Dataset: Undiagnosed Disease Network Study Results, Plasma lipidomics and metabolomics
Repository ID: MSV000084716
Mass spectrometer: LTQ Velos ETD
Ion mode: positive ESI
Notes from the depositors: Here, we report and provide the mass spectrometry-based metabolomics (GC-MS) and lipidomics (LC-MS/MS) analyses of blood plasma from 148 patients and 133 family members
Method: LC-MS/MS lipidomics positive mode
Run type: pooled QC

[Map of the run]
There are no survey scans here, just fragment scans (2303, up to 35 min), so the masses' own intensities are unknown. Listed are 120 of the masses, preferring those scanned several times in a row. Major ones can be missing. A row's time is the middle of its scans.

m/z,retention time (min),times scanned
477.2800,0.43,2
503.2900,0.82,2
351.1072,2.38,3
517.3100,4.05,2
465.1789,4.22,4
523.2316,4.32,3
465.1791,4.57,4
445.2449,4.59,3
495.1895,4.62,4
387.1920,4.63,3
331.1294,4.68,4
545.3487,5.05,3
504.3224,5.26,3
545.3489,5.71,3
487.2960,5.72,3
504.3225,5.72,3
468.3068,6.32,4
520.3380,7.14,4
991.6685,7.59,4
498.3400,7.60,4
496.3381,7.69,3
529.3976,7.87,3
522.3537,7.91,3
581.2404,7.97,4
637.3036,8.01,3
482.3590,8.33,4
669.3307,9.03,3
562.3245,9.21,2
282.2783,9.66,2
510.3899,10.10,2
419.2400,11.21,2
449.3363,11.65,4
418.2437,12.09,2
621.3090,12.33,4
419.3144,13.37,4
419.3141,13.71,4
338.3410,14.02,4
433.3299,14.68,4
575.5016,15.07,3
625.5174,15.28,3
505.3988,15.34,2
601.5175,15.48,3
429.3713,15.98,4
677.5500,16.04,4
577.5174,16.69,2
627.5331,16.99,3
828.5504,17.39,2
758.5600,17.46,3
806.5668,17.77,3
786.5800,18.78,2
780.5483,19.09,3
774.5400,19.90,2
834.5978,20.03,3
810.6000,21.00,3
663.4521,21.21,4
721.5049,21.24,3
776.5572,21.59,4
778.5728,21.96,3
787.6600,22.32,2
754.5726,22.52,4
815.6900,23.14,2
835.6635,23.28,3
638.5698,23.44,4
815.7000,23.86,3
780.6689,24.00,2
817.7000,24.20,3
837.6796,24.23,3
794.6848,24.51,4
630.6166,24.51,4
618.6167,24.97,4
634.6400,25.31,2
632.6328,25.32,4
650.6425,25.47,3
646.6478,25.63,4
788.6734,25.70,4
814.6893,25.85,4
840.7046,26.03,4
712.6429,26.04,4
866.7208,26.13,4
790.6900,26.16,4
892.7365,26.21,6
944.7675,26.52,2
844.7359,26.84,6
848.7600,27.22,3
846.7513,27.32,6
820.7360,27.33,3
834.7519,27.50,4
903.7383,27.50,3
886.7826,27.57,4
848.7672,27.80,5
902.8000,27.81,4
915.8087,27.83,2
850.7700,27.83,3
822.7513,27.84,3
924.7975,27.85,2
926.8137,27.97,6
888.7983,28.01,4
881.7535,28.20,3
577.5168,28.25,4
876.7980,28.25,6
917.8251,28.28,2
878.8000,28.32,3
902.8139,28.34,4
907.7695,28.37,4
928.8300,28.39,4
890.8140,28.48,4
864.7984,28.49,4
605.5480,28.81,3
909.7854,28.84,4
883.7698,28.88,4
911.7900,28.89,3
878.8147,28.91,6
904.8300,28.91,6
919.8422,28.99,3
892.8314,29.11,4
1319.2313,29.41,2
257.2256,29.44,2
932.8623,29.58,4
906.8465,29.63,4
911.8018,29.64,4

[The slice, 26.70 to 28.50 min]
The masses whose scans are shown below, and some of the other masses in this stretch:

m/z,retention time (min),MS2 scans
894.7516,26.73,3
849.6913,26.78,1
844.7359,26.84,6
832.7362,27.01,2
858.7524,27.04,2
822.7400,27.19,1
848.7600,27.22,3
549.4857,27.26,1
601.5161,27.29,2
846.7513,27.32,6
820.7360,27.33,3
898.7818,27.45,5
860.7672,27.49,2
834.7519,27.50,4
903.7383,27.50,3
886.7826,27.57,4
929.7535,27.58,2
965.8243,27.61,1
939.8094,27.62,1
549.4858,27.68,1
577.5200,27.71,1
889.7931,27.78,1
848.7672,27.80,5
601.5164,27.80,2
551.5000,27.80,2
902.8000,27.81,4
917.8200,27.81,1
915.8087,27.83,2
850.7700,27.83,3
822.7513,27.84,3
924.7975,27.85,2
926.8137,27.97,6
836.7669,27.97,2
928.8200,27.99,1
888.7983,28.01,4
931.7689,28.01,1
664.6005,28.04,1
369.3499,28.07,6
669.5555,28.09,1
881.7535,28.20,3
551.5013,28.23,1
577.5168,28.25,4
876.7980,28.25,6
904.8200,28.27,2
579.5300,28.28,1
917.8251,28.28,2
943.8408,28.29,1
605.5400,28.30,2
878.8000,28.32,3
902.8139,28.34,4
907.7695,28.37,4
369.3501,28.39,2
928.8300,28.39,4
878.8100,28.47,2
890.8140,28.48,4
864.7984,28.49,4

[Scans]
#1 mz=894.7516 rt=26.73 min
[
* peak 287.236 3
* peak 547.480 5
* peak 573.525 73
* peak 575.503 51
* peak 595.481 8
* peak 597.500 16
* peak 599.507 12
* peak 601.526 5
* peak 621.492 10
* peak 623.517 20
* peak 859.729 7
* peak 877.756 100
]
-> Composition C57H100NO6+; not identified further. This scan alone may not settle the call.

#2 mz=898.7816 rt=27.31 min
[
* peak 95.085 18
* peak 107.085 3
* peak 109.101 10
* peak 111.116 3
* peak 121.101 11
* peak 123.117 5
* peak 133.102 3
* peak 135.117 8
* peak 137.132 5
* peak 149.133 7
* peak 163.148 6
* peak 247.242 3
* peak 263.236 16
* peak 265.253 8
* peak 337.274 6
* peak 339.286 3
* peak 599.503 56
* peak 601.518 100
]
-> triacylglycerol; TG 54:5; C57H100O6; [M+NH4]+.
Peaks:
  95.085 C7H11+
  109.101 C8H13+
  121.101 C9H13+
  123.117 C9H15+
  135.117 C10H15+
  137.132 C10H17+
  149.133 C11H17+
  163.148 C12H19+
  263.236 C18H31O+
  265.253 C18H33O+
  337.274 C21H37O3+
  599.503 C39H67O4+
  601.518 C39H69O4+

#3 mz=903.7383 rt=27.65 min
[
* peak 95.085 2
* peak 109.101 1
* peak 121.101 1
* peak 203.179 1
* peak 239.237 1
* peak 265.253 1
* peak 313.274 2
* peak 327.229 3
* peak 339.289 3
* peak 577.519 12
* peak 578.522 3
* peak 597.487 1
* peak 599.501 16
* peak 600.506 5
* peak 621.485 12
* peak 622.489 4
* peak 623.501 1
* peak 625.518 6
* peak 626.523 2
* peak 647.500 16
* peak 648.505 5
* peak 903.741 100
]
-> This mass peaks at the same time as that of scan 2, and together they fit one molecule, C57H100O6, as [M+NH4]+ there and [M+Na]+ here. The ion is then C57H100NaO6+.
Peaks:
  95.085 C7H11+
  109.101 C8H13+
  121.101 C9H13+
  203.179 C15H23+
  239.237 C16H31O+
  265.253 C18H33O+
  313.274 C19H37O3+
  327.229 C20H32NaO2+
  339.289 C21H39O3+
  577.519 C37H69O4+
  597.487 C39H65O4+
  625.518 C41H69O4+
  647.500 C41H68NaO4+
  903.741 C57H100NaO6+ precursor

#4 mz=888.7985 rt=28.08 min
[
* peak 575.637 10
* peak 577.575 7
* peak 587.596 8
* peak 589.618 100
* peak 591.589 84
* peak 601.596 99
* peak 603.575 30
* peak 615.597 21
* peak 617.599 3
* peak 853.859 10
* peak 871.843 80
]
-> Best ion formula, uncertain: C56H106NO6+. This scan alone may not settle the call.

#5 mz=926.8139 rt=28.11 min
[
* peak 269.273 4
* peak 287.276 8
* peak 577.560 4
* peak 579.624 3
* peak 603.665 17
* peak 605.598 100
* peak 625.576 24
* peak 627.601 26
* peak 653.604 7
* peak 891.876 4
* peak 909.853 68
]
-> Best ion formula, uncertain: C59H108NO6+.

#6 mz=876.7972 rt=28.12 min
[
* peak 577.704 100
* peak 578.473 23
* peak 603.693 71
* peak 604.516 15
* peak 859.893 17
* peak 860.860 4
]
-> Best ion formula, uncertain: C55H106NO6+. This scan alone may not settle the call.

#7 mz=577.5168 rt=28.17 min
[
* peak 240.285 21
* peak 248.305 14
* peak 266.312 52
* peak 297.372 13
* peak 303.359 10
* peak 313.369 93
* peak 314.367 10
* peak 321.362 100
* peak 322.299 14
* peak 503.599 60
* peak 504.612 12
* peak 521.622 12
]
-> Composition C37H69O4+; not identified further. This scan alone may not settle the call.

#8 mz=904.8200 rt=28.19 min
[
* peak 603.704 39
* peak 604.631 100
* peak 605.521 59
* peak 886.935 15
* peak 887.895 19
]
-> Best ion formula, uncertain: C57H108NO6+. The selected precursor is its M+2 isotope peak.

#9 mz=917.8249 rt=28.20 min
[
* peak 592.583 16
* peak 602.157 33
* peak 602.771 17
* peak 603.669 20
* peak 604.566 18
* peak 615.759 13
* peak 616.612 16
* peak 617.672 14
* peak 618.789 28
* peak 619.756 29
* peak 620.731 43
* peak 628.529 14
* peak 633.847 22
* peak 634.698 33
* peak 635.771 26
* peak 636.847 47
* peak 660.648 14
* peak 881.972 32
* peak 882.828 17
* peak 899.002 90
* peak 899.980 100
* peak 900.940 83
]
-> Best ion formula, uncertain: C57H109N2O6+. This ion alone may not settle the call.

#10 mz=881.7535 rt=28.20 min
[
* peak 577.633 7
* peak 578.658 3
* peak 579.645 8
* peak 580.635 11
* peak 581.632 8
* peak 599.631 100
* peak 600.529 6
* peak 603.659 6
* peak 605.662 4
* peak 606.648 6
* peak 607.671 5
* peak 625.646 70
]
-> Composition C55H102NaO6+; not identified further. This scan alone may not settle the call.

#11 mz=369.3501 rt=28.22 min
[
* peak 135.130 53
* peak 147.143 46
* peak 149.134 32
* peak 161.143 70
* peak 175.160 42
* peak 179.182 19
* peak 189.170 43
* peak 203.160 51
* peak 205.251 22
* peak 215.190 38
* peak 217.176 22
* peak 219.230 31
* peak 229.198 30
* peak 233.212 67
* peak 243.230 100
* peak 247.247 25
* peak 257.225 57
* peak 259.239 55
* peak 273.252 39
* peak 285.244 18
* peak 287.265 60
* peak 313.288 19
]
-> Best ion formula, uncertain: C27H45+. This scan alone may not settle the call. Much of the strong signal is not assigned to this ion.

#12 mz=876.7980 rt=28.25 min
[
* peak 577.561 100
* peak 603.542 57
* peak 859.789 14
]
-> Best ion formula, uncertain: C55H106NO6+.

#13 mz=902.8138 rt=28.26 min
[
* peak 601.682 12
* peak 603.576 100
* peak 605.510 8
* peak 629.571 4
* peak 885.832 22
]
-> Composition C57H108NO6+; not identified further.

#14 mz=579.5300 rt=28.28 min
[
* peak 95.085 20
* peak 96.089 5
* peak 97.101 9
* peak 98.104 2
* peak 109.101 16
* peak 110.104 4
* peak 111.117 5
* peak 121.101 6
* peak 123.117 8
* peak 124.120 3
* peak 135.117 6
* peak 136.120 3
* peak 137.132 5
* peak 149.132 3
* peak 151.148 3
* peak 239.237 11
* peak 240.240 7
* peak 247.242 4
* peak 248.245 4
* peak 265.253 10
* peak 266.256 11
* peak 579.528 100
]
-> Low-mass fragments fit 151.148 C11H19+, 149.132 C11H17+, 137.132 C10H17+, 135.117 C10H15+, 123.117 C9H15+, 121.101 C9H13+, 111.117 C8H15+, 109.101 C8H13+, 97.101 C7H13+, 95.085 C7H11+. Formula: undetermined. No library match.

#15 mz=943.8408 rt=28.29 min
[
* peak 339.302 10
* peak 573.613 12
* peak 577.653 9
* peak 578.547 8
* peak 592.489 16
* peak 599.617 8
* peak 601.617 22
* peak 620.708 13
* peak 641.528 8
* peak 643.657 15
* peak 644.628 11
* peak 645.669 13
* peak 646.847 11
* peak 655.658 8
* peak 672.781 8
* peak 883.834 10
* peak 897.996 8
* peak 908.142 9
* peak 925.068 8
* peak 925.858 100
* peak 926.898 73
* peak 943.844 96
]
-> Best ion formula, uncertain: C59H111N2O6+. This ion alone may not settle the call.

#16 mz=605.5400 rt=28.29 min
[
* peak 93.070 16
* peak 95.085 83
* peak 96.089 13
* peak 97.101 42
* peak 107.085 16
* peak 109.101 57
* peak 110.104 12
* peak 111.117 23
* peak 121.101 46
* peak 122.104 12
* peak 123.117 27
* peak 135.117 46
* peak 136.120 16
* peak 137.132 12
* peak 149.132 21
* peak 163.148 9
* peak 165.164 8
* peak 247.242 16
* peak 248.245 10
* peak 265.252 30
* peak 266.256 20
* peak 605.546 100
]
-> Low-mass fragments fit 165.164 C12H21+, 163.148 C12H19+, 149.132 C11H17+, 137.132 C10H17+, 135.117 C10H15+, 123.117 C9H15+, 121.101 C9H13+, 111.117 C8H15+, 109.101 C8H13+, 107.085 C8H11+, 97.101 C7H13+, 95.085 C7H11+, 93.070 C7H9+. Formula candidates: C39H74O2P+, score 0.12. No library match.

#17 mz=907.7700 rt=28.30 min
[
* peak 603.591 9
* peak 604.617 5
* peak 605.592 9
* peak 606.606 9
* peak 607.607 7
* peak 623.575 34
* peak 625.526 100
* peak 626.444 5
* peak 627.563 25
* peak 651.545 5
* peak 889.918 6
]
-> Composition C57H104NaO6+; not identified further. This ion alone may not settle the call.

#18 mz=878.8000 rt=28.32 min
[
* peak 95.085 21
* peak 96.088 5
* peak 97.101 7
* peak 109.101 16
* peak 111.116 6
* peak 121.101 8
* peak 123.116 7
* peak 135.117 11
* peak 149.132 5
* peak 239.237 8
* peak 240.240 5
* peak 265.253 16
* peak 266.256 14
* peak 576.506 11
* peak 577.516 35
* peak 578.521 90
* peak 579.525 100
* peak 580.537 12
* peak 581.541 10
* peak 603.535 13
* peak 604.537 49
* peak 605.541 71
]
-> Low-mass fragments fit 149.132 C11H17+, 135.117 C10H15+, 123.116 C9H15+, 121.101 C9H13+, 111.116 C8H15+, 109.101 C8H13+, 97.101 C7H13+, 95.085 C7H11+. Formula: undetermined. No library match.

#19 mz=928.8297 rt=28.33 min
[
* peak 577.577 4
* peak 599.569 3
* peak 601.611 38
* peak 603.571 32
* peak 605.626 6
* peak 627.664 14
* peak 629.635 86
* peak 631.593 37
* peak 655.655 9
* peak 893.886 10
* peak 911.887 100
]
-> Composition C59H110NO6+; not identified further. This scan alone may not settle the call.

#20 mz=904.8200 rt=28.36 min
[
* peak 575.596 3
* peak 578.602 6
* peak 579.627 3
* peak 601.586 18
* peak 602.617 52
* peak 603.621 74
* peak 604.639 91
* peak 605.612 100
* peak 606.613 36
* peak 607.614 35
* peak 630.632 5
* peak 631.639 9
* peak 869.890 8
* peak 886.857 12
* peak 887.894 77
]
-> Best ion formula, uncertain: C57H108NO6+. The selected precursor is its M+2 isotope peak.

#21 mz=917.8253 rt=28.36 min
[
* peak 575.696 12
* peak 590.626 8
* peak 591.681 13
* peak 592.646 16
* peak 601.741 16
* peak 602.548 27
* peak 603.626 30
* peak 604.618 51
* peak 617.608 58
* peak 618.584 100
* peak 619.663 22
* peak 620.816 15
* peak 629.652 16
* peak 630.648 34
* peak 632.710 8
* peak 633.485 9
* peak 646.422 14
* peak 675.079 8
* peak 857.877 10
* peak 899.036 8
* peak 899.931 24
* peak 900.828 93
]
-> Best ion formula, uncertain: C57H109N2O6+. This ion alone may not settle the call.

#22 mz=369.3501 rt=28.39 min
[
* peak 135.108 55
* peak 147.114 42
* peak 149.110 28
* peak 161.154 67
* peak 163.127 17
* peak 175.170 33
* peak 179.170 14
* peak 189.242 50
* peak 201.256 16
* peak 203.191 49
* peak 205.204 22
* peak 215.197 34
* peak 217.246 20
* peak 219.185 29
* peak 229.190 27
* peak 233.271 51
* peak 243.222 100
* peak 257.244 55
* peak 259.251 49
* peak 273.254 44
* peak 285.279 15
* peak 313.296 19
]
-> Best ion formula, uncertain: C27H45+. This scan alone may not settle the call. Much of the strong signal is not assigned to this ion.

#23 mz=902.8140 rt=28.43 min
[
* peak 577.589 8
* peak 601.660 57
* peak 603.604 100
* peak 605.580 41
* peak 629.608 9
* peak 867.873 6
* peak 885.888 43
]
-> Composition C57H108NO6+; not identified further.

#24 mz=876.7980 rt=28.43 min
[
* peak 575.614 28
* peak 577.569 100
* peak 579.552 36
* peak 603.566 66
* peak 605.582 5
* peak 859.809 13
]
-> Composition C55H106NO6+; not identified further. This scan alone may not settle the call.

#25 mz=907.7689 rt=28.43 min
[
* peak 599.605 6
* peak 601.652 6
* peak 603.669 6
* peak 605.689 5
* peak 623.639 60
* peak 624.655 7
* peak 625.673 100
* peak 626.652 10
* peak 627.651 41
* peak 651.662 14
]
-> Composition C57H104NaO6+; not identified further. This scan alone may not settle the call.

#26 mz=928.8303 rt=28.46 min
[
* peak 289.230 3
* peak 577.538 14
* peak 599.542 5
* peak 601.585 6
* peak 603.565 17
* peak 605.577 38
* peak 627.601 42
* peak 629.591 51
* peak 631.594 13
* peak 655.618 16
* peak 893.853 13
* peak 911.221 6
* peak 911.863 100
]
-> Composition C59H110NO6+; not identified further. This scan alone may not settle the call.

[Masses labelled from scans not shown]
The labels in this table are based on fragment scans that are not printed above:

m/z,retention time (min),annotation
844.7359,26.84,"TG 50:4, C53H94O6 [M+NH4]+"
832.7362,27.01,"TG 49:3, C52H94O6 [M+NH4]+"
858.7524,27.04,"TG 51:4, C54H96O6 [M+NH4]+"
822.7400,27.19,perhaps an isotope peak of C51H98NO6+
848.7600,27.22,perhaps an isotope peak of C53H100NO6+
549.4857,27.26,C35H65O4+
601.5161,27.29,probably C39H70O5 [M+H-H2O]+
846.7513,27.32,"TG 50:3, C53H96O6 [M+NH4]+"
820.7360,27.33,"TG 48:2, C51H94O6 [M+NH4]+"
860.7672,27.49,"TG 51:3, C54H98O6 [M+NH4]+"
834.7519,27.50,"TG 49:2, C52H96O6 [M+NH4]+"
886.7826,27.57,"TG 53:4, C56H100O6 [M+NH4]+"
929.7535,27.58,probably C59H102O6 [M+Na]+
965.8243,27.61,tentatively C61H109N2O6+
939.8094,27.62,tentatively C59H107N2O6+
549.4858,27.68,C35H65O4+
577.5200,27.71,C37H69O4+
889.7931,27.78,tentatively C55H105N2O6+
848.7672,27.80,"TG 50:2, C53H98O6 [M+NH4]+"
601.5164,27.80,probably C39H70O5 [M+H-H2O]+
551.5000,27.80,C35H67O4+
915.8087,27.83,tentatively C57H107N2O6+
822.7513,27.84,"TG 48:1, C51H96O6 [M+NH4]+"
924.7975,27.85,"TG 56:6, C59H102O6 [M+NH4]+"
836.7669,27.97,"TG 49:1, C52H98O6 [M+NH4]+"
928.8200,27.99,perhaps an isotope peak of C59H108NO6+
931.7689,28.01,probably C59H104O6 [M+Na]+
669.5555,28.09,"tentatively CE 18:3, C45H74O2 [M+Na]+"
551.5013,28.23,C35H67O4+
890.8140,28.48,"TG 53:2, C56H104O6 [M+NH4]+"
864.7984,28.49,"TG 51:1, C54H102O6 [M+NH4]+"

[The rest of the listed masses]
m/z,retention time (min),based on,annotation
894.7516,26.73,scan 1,probably C57H100NO6+
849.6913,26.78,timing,probably [M+Na]+ of the molecule that gives 844.7359 (TG 50:4)
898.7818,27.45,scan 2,"TG 54:5, C57H100O6 [M+NH4]+"
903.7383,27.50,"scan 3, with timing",probably [M+Na]+ of the molecule that gives 898.7818 (TG 54:5)
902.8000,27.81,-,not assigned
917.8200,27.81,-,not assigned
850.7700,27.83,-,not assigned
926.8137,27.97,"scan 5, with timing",probably [M+NH4]+ of the molecule that gives 931.7689 (C59H104O6)
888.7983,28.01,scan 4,tentatively C56H106NO6+
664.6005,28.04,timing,probably [M+NH4]+ of the molecule that gives 669.5555 (tentatively CE 18:3)
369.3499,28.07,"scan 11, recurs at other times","tentatively C27H45+ (the spectrum may be mixed) (perhaps background, or a peak's tail)"
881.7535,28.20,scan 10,probably C55H102NaO6+
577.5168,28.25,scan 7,probably C37H69O4+
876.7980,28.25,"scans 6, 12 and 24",tentatively C55H106NO6+
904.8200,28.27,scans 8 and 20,perhaps an isotope peak of C57H108NO6+
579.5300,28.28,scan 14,not assigned
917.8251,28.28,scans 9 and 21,tentatively C57H109N2O6+
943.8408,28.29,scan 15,tentatively C59H111N2O6+
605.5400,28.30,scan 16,not assigned
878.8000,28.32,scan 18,not assigned
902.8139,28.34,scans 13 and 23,probably C57H108NO6+
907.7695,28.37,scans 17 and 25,probably C57H104NaO6+
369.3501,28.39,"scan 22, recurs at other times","tentatively C27H45+ (the spectrum may be mixed) (perhaps background, or a peak's tail)"
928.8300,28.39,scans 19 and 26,probably C59H110NO6+
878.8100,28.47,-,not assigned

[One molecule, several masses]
- At 26.84 min, 2 masses probably come from one molecule, TG 50:4 (C53H94O6): 844.7359 [M+NH4]+ and 849.6913 [M+Na]+.
- At 27.45 min, 2 masses probably come from one molecule, TG 54:5 (C57H100O6): 898.7818 [M+NH4]+ and 903.7383 [M+Na]+.
- At 28.01 min, 2 masses probably come from one molecule, C59H104O6: 931.7689 [M+Na]+ and 926.8137 [M+NH4]+.
- At 28.09 min, 2 masses probably come from one molecule, tentatively CE 18:3 (C45H74O2): 669.5555 [M+Na]+ and 664.6005 [M+NH4]+.